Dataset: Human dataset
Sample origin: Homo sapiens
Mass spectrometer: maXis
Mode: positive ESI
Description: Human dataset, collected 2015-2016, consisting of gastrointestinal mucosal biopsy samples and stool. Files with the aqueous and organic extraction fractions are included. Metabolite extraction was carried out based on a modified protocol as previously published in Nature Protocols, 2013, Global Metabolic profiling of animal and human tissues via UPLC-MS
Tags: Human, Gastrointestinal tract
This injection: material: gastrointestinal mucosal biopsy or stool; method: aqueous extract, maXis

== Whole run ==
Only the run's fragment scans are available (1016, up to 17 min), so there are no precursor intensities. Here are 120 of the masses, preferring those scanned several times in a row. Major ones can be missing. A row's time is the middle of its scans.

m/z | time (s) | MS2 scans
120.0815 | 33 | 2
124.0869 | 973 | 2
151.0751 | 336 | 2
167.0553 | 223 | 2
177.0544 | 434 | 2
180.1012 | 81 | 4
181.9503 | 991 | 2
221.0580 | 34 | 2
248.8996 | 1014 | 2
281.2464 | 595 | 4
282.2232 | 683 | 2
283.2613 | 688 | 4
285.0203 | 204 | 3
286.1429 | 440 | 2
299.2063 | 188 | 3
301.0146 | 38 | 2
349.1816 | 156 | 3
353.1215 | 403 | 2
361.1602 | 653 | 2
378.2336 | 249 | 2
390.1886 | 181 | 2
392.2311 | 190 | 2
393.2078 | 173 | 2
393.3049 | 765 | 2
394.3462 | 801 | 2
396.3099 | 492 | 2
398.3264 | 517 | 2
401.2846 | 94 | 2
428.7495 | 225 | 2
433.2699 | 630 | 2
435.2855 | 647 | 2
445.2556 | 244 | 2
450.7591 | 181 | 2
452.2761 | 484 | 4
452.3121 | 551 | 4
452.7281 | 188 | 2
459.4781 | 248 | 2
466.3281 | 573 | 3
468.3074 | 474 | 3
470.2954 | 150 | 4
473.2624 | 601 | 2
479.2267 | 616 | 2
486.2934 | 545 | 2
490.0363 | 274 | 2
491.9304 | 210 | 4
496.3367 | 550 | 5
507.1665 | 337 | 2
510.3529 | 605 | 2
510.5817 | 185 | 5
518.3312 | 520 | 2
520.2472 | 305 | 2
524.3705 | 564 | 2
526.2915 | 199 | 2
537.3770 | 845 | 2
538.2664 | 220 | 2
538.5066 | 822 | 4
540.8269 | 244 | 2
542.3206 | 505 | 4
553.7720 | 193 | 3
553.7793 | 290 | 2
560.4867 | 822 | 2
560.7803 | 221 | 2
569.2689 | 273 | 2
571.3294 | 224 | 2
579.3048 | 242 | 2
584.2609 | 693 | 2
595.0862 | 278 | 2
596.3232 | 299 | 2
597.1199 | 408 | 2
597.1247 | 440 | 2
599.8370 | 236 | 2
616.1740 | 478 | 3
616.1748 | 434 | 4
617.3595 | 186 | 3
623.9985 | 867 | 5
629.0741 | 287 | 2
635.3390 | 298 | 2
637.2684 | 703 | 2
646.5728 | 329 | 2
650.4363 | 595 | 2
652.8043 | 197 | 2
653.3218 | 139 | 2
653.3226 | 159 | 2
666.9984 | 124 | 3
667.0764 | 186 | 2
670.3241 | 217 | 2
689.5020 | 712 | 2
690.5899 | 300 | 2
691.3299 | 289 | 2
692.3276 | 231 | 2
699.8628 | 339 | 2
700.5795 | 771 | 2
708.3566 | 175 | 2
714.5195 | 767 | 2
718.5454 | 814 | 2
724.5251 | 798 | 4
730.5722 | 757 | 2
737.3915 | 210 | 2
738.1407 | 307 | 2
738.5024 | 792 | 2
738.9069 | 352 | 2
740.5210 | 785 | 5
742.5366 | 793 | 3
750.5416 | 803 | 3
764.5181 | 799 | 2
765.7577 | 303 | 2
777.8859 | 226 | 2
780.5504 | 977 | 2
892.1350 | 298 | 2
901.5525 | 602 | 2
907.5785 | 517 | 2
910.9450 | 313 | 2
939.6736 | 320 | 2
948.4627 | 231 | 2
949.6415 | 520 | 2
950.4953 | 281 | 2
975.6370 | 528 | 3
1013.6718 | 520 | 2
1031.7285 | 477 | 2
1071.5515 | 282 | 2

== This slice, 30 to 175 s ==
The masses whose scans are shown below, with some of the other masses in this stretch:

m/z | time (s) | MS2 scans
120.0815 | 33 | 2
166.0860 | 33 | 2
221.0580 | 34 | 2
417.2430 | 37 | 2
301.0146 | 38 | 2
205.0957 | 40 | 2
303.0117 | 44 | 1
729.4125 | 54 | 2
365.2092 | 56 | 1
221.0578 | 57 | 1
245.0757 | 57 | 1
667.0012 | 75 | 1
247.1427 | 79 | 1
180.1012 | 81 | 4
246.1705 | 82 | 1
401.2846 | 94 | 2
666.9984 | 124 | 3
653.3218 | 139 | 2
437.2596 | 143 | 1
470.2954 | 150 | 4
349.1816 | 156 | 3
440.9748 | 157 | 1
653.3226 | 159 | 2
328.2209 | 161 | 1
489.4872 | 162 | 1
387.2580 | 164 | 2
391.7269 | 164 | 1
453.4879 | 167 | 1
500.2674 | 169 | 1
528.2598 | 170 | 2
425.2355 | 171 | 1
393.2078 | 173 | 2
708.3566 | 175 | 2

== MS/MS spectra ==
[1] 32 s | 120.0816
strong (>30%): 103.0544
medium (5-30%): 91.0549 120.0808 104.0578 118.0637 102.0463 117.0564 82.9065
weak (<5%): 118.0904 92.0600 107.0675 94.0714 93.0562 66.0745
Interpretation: Composition C8H10N+; not identified further. Confidence 1.00.
Fragment ions:
  103.0544 = C8H7+ (loss of NH3)
  91.0549 = C7H7+ (loss of CH3N)

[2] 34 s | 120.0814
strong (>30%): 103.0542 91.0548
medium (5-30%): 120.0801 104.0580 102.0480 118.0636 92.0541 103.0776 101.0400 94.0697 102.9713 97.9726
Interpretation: Composition C8H10N+; not identified further. This scan alone may not settle the call. Confidence 0.96.
Fragment ions:
  103.0542 = C8H7+ (loss of NH3)
  91.0548 = C7H7+ (loss of CH3N)

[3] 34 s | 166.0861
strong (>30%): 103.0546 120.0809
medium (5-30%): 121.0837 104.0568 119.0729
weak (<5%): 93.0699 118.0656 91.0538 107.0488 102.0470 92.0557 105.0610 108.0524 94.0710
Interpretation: [M+H]+ of C9H11NO2; best candidate, uncertain: Phenylalanine, NC(Cc1ccccc1)C(=O)O. Confidence 0.66.
Candidates for C9H11NO2 [M+H]+, with the chance of each:
  Phenylalanine, NC(Cc1ccccc1)C(=O)O 66%
  other 34%
Fragment ions:
  103.0546 = C8H7+ (loss of CH5NO2)

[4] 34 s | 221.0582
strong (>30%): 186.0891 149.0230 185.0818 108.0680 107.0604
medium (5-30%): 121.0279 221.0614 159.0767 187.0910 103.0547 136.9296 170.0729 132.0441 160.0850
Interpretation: Likely formula C10H9ClN4 ([M+H]+, ion C10H10ClN4+). This scan alone may not settle the call. Confidence 0.76.
Fragment ions:
  186.0891 = C10H10N4+•
  185.0818 = C10H9N4+ (loss of HCl)
  108.0680 = C6H8N2+•
  107.0604 = C6H7N2+ (loss of C4H3ClN2)
  103.0547 = C8H7+ (loss of C2H3ClN4)

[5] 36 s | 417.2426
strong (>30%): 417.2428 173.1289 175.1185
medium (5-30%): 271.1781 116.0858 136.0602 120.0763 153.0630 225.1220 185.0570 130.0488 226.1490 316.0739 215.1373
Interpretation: Likely formula C17H32N6O6 ([M+H]+, ion C17H33N6O6+). This scan alone may not settle the call. Confidence 0.71.
Fragment ions:
  417.2428 = precursor
  226.1490 = C6H20N5O4+ (loss of C11H13NO2)
  225.1220 = C11H17N2O3+ (loss of C6H16N4O3)
  185.0570 = C8H5N6+
  175.1185 = C6H15N4O2+
  173.1289 = C8H17N2O2+
  136.0602 = C4H10NO4+
  130.0488 = C5H8NO3+

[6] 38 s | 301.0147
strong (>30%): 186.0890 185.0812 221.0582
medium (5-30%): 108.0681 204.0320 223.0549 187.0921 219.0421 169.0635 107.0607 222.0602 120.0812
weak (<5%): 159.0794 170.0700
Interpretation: Losses from the precursor: SO3 to 221.0582. Tentative formulas, best first: C10H10ClN4O3S+, score 0.14.

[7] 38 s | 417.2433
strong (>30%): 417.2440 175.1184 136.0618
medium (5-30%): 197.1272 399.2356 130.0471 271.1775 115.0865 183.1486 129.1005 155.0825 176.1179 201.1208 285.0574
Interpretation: Likely formula C17H32N6O6 ([M+H]+, ion C17H33N6O6+). This scan alone may not settle the call. Confidence 0.87.
Fragment ions:
  417.2440 = precursor
  399.2356 = C17H31N6O5+ (loss of H2O)
  197.1272 = C10H17N2O2+
  183.1486 = C10H19N2O+
  176.1179 = C10H14N3+
  175.1184 = C6H15N4O2+
  136.0618 = C5H6N5+
  115.0865 = C5H11N2O+

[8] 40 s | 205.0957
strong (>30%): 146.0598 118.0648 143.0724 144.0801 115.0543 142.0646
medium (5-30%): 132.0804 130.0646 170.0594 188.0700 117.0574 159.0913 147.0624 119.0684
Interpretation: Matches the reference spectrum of Tryptophan. Formula C11H12N2O2, ion [M+H]+, structure NC(Cc1c[nH]c2ccccc12)C(=O)O.
Fragment ions:
  188.0700 = C11H10NO2+ (loss of NH3)
  170.0594 = C11H8NO+ (loss of H2O + NH3)
  159.0913 = C10H11N2+ tryptophan immonium
  146.0598 = C9H8NO+ (loss of C2H5NO)
  144.0801 = C10H10N+ (loss of CH3NO2)
  143.0724 = C10H9N+•
  142.0646 = C10H8N+ (loss of CH5NO2)
  132.0804 = C9H10N+ (piece *Cc1c[nH]c2ccccc12)
  130.0646 = C9H8N+ indolylmethyl (quinolinium)
  118.0648 = C8H8N+ (piece *c1c[nH]c2ccccc12)
  117.0574 = C8H7N+•
  115.0543 = C9H7+ (loss of C2H6N2O2)

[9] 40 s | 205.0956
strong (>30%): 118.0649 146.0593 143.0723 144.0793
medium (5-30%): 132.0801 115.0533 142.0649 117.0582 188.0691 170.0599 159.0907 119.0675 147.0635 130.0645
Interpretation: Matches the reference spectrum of Tryptophan. Formula C11H12N2O2, ion [M+H]+, structure NC(Cc1c[nH]c2ccccc12)C(=O)O. Isomers are not excluded.
Fragment ions:
  188.0691 = C11H10NO2+ (loss of NH3)
  170.0599 = C11H8NO+ (loss of H2O + NH3)
  159.0907 = C10H11N2+ tryptophan immonium
  146.0593 = C9H8NO+ (loss of C2H5NO)
  144.0793 = C10H10N+ (loss of CH3NO2)
  143.0723 = C10H9N+•
  142.0649 = C10H8N+ (loss of CH5NO2)
  132.0801 = C9H10N+ (piece *Cc1c[nH]c2ccccc12)
  130.0645 = C9H8N+ indolylmethyl (quinolinium)
  118.0649 = C8H8N+ (piece *c1c[nH]c2ccccc12)
  115.0533 = C9H7+ (loss of C2H6N2O2)

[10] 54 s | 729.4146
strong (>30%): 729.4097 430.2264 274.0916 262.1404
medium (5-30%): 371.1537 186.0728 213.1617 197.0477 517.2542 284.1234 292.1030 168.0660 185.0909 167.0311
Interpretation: Likely formula C32H56N8O11 ([M+H]+, ion C32H57N8O11+). This scan alone may not settle the call. Confidence 0.73.
Fragment ions:
  729.4097 = precursor
  517.2542 = C16H37N8O11+
  213.1617 = C16H21+
  197.0477 = C12H7NO2+•
  185.0909 = C8H13N2O3+
  168.0660 = C8H10NO3+

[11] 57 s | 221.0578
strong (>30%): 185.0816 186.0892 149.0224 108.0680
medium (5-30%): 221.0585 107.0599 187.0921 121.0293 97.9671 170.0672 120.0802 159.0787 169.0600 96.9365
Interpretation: Likely formula C10H9ClN4 ([M+H]+, ion C10H10ClN4+). This scan alone may not settle the call. Confidence 0.84.
Candidates for C10H9ClN4 [M+H]+, with the chance of each:
  4-N-(6-chloropyridazin-3-yl)benzene-1,4-diamine, Nc1ccc(Nc2ccc(Cl)nn2)cc1 23%
  4-N-(5-chloropyrimidin-2-yl)benzene-1,4-diamine, Nc1ccc(Nc2ncc(Cl)cn2)cc1 3%
  Nc1ccc(Nc2nccc(Cl)n2)cc1 (in silico) 3%
  other 71%
Fragment ions:
  221.0585 = precursor
  186.0892 = C10H10N4+•
  185.0816 = C10H9N4+ (loss of HCl)
  159.0787 = C9H9N3+•
  108.0680 = C6H8N2+•
  107.0599 = C6H7N2+ (loss of C4H3ClN2)

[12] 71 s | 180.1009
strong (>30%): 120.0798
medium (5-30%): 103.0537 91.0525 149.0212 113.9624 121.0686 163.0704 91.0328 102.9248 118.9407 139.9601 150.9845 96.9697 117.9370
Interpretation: Likely formula C10H13NO2 ([M+H]+, ion C10H14NO2+). Confidence 0.90.
Candidates for C10H13NO2 [M+H]+, with the chance of each:
  Methyl l-phenylalaninate, COC(=O)C(N)Cc1ccccc1 11%
  N-(1-hydroxy-2-phenylethyl)acetamide, CC(=O)NC(O)Cc1ccccc1 3%
  other 86%
Fragment ions:
  103.0537 = C8H7+ (loss of C2H7NO2)

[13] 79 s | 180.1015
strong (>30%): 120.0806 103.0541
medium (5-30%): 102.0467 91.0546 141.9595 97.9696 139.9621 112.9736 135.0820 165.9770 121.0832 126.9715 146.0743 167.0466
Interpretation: Likely formula C10H13NO2 ([M+H]+, ion C10H14NO2+). Confidence 0.92.
Candidates for C10H13NO2 [M+H]+, with the chance of each:
  Methyl l-phenylalaninate, COC(=O)C(N)Cc1ccccc1 11%
  other 89%
Fragment ions:
  103.0541 = C8H7+ (loss of C2H7NO2)
  102.0467 = C8H6+•
  91.0546 = C7H7+ (loss of C3H7NO2)

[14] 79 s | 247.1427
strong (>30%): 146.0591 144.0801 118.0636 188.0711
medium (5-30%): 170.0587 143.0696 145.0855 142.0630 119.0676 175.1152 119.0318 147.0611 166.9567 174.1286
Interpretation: Fragments with one fitting formula: 144.0801 C10H10N+.

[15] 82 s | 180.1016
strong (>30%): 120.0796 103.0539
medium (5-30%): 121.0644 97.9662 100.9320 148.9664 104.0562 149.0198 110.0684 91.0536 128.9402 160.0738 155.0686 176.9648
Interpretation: Likely formula C10H13NO2 ([M+H]+, ion C10H14NO2+). Confidence 0.90.
Candidates for C10H13NO2 [M+H]+, with the chance of each:
  Methyl l-phenylalaninate, COC(=O)C(N)Cc1ccccc1 28%
  other 72%
Fragment ions:
  121.0644 = C8H9O+ (loss of C2H5NO)
  103.0539 = C8H7+ (loss of C2H7NO2)
  91.0536 = C7H7+ (loss of C3H7NO2)

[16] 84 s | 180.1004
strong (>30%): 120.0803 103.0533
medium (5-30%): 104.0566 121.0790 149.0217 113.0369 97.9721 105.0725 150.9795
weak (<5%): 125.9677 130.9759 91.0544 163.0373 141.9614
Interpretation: Ion formula probably C10H14NO2+. Confidence 0.66.
Fragment ions:
  103.0533 = C8H7+ (loss of C2H7NO2)
  91.0544 = C7H7+ (loss of C3H7NO2)

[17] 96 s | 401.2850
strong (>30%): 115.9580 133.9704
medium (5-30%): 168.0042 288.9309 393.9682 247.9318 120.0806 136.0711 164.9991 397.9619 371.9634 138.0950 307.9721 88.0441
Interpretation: No confident match or formula.

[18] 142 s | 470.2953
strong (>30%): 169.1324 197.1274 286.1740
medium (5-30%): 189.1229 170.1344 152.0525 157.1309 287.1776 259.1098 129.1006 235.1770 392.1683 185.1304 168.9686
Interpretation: Likely formula C22H39N5O6 ([M+H]+, ion C22H40N5O6+). Confidence 0.74. Likely class: Polypeptides.
Candidates for C22H39N5O6 [M+H]+, with the chance of each:
  CC(C)CC(N)C(=O)NC(C)C(=O)N1CCCC1C(=O)NC(C(=O)NC(C)C(=O)O)C(C)C (in silico) 7%
  CCC(C)C(N)C(=O)NC(C)C(=O)N1CCCC1C(=O)NC(C(=O)NC(C)C(=O)O)C(C)C (in silico) 6%
  CC(C)CC(=O)NC(CCN)C(=O)N1CCCC1C(=O)NC(C(=O)NC(C)C(=O)O)C(C)C (in silico) 3%
  other 84%
Fragment ions:
  286.1740 = C13H24N3O4+ (loss of C9H16N2O2)
  197.1274 = C10H17N2O2+
  189.1229 = C8H17N2O3+
  169.1324 = C9H17N2O+

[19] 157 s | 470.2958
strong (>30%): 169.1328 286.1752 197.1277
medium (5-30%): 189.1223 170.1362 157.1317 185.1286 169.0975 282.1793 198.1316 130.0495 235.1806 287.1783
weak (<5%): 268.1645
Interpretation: Likely formula C22H39N5O6 ([M+H]+, ion C22H40N5O6+). Confidence 0.79. Likely class: Polypeptides.
Candidates for C22H39N5O6 [M+H]+, with the chance of each:
  CC(C)CC(N)C(=O)NC(C)C(=O)N1CCCC1C(=O)NC(C(=O)NC(C)C(=O)O)C(C)C (in silico) 7%
  CCC(C)C(N)C(=O)NC(C)C(=O)N1CCCC1C(=O)NC(C(=O)NC(C)C(=O)O)C(C)C (in silico) 6%
  CC(C)CC(=O)NC(CCN)C(=O)N1CCCC1C(=O)NC(C(=O)NC(C)C(=O)O)C(C)C (in silico) 3%
  other 84%
Fragment ions:
  286.1752 = C13H24N3O4+ (loss of C9H16N2O2)
  282.1793 = C14H24N3O3+ (loss of C8H16N2O3)
  268.1645 = C13H22N3O3+
  235.1806 = C14H23N2O+
  197.1277 = C10H17N2O2+
  189.1223 = C8H17N2O3+
  185.1286 = C9H17N2O2+
  169.1328 = C9H17N2O+
  169.0975 = C8H13N2O2+
  130.0495 = C5H8NO3+

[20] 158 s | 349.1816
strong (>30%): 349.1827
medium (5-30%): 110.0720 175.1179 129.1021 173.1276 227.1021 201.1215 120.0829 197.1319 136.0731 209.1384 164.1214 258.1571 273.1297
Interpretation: Unassigned.

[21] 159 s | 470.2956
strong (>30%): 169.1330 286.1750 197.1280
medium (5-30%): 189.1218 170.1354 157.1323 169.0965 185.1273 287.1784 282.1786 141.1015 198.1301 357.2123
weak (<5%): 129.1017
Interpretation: Likely formula C22H39N5O6 ([M+H]+, ion C22H40N5O6+). Confidence 0.80. Likely class: Polypeptides.
Candidates for C22H39N5O6 [M+H]+, with the chance of each:
  CC(C)CC(N)C(=O)NC(C)C(=O)N1CCCC1C(=O)NC(C(=O)NC(C)C(=O)O)C(C)C (in silico) 7%
  CCC(C)C(N)C(=O)NC(C)C(=O)N1CCCC1C(=O)NC(C(=O)NC(C)C(=O)O)C(C)C (in silico) 6%
  CC(C)CC(=O)NC(CCN)C(=O)N1CCCC1C(=O)NC(C(=O)NC(C)C(=O)O)C(C)C (in silico) 3%
  other 84%
Fragment ions:
  357.2123 = C16H29N4O5+ (loss of C6H11NO)
  286.1750 = C13H24N3O4+ (loss of C9H16N2O2)
  197.1280 = C10H17N2O2+
  185.1273 = C9H17N2O2+
  169.1330 = C9H17N2O+
  169.0965 = C8H13N2O2+
  157.1323 = C8H17N2O+
  141.1015 = C7H13N2O+

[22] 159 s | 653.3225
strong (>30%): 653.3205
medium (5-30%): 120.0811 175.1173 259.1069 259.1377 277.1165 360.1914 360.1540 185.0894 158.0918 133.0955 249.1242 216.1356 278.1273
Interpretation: No confident match or formula.

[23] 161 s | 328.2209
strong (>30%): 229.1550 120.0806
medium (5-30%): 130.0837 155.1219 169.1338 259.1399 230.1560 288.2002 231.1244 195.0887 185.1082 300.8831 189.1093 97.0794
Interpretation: No confident match or formula.

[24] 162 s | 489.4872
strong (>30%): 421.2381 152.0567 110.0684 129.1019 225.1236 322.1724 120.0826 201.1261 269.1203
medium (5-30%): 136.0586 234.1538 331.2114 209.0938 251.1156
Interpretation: Not annotated.

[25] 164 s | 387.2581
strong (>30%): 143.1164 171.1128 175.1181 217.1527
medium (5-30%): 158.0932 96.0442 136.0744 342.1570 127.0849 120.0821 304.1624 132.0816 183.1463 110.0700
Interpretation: Ion formula probably C18H35N4O5+. This scan alone may not settle the call. Confidence 0.72.
Fragment ions:
  217.1527 = C10H21N2O3+ (loss of C8H14N2O2)
  175.1181 = C6H15N4O2+
  171.1128 = C8H15N2O2+
  143.1164 = C7H15N2O+
  136.0744 = C8H10NO+
  110.0700 = C5H8N3+
  96.0442 = C5H6NO+

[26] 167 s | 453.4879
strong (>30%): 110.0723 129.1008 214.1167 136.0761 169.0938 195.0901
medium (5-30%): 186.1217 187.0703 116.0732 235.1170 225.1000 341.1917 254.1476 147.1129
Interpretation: Fragments with one fitting formula: 136.0761 C8H10NO+.

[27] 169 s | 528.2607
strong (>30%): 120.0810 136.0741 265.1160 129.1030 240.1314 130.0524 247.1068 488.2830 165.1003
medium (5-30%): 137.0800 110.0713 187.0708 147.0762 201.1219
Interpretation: Unassigned.

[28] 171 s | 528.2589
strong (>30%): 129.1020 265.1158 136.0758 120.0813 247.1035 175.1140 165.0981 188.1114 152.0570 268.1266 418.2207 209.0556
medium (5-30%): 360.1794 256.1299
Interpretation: Fragments with one fitting formula: 136.0758 C8H10NO+.

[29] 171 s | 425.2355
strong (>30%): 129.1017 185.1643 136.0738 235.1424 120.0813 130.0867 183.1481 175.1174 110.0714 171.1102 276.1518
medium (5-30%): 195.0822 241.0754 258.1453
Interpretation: Fragments with one fitting formula: 130.0867 C6H12NO2+.

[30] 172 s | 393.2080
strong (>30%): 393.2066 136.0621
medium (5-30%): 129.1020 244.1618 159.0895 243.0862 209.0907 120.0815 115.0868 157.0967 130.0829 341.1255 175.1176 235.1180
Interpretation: Fragments with one fitting formula: 115.0868 C5H11N2O+.

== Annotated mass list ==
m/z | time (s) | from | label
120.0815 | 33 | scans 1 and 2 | C8H10N+
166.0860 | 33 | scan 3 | tentatively Phenylalanine, C9H11NO2 [M+H]+
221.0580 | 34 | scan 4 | probably C10H9ClN4 [M+H]+
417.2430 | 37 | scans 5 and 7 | probably C17H32N6O6 [M+H]+
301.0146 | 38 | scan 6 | unknown
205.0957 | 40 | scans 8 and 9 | putatively Tryptophan, C11H12N2O2 [M+H]+
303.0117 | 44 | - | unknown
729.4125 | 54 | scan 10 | probably C32H56N8O11 [M+H]+
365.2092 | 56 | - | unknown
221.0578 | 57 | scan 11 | probably C10H9ClN4 [M+H]+
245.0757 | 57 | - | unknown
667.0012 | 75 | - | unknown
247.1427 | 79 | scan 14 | unknown
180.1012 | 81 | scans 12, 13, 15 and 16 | probably C10H13NO2 [M+H]+
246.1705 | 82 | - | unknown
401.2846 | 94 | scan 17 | unknown
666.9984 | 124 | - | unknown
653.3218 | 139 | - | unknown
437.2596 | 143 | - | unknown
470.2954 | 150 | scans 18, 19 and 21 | probably C22H39N5O6 [M+H]+
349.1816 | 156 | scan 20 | unknown
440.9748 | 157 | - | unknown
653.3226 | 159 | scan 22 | unknown
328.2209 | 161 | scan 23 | unknown
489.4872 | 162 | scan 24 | unknown
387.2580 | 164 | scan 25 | tentatively C18H35N4O5+
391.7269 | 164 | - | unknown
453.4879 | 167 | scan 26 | unknown
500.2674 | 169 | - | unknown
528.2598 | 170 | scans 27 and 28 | unknown
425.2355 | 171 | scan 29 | unknown
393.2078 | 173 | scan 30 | unknown
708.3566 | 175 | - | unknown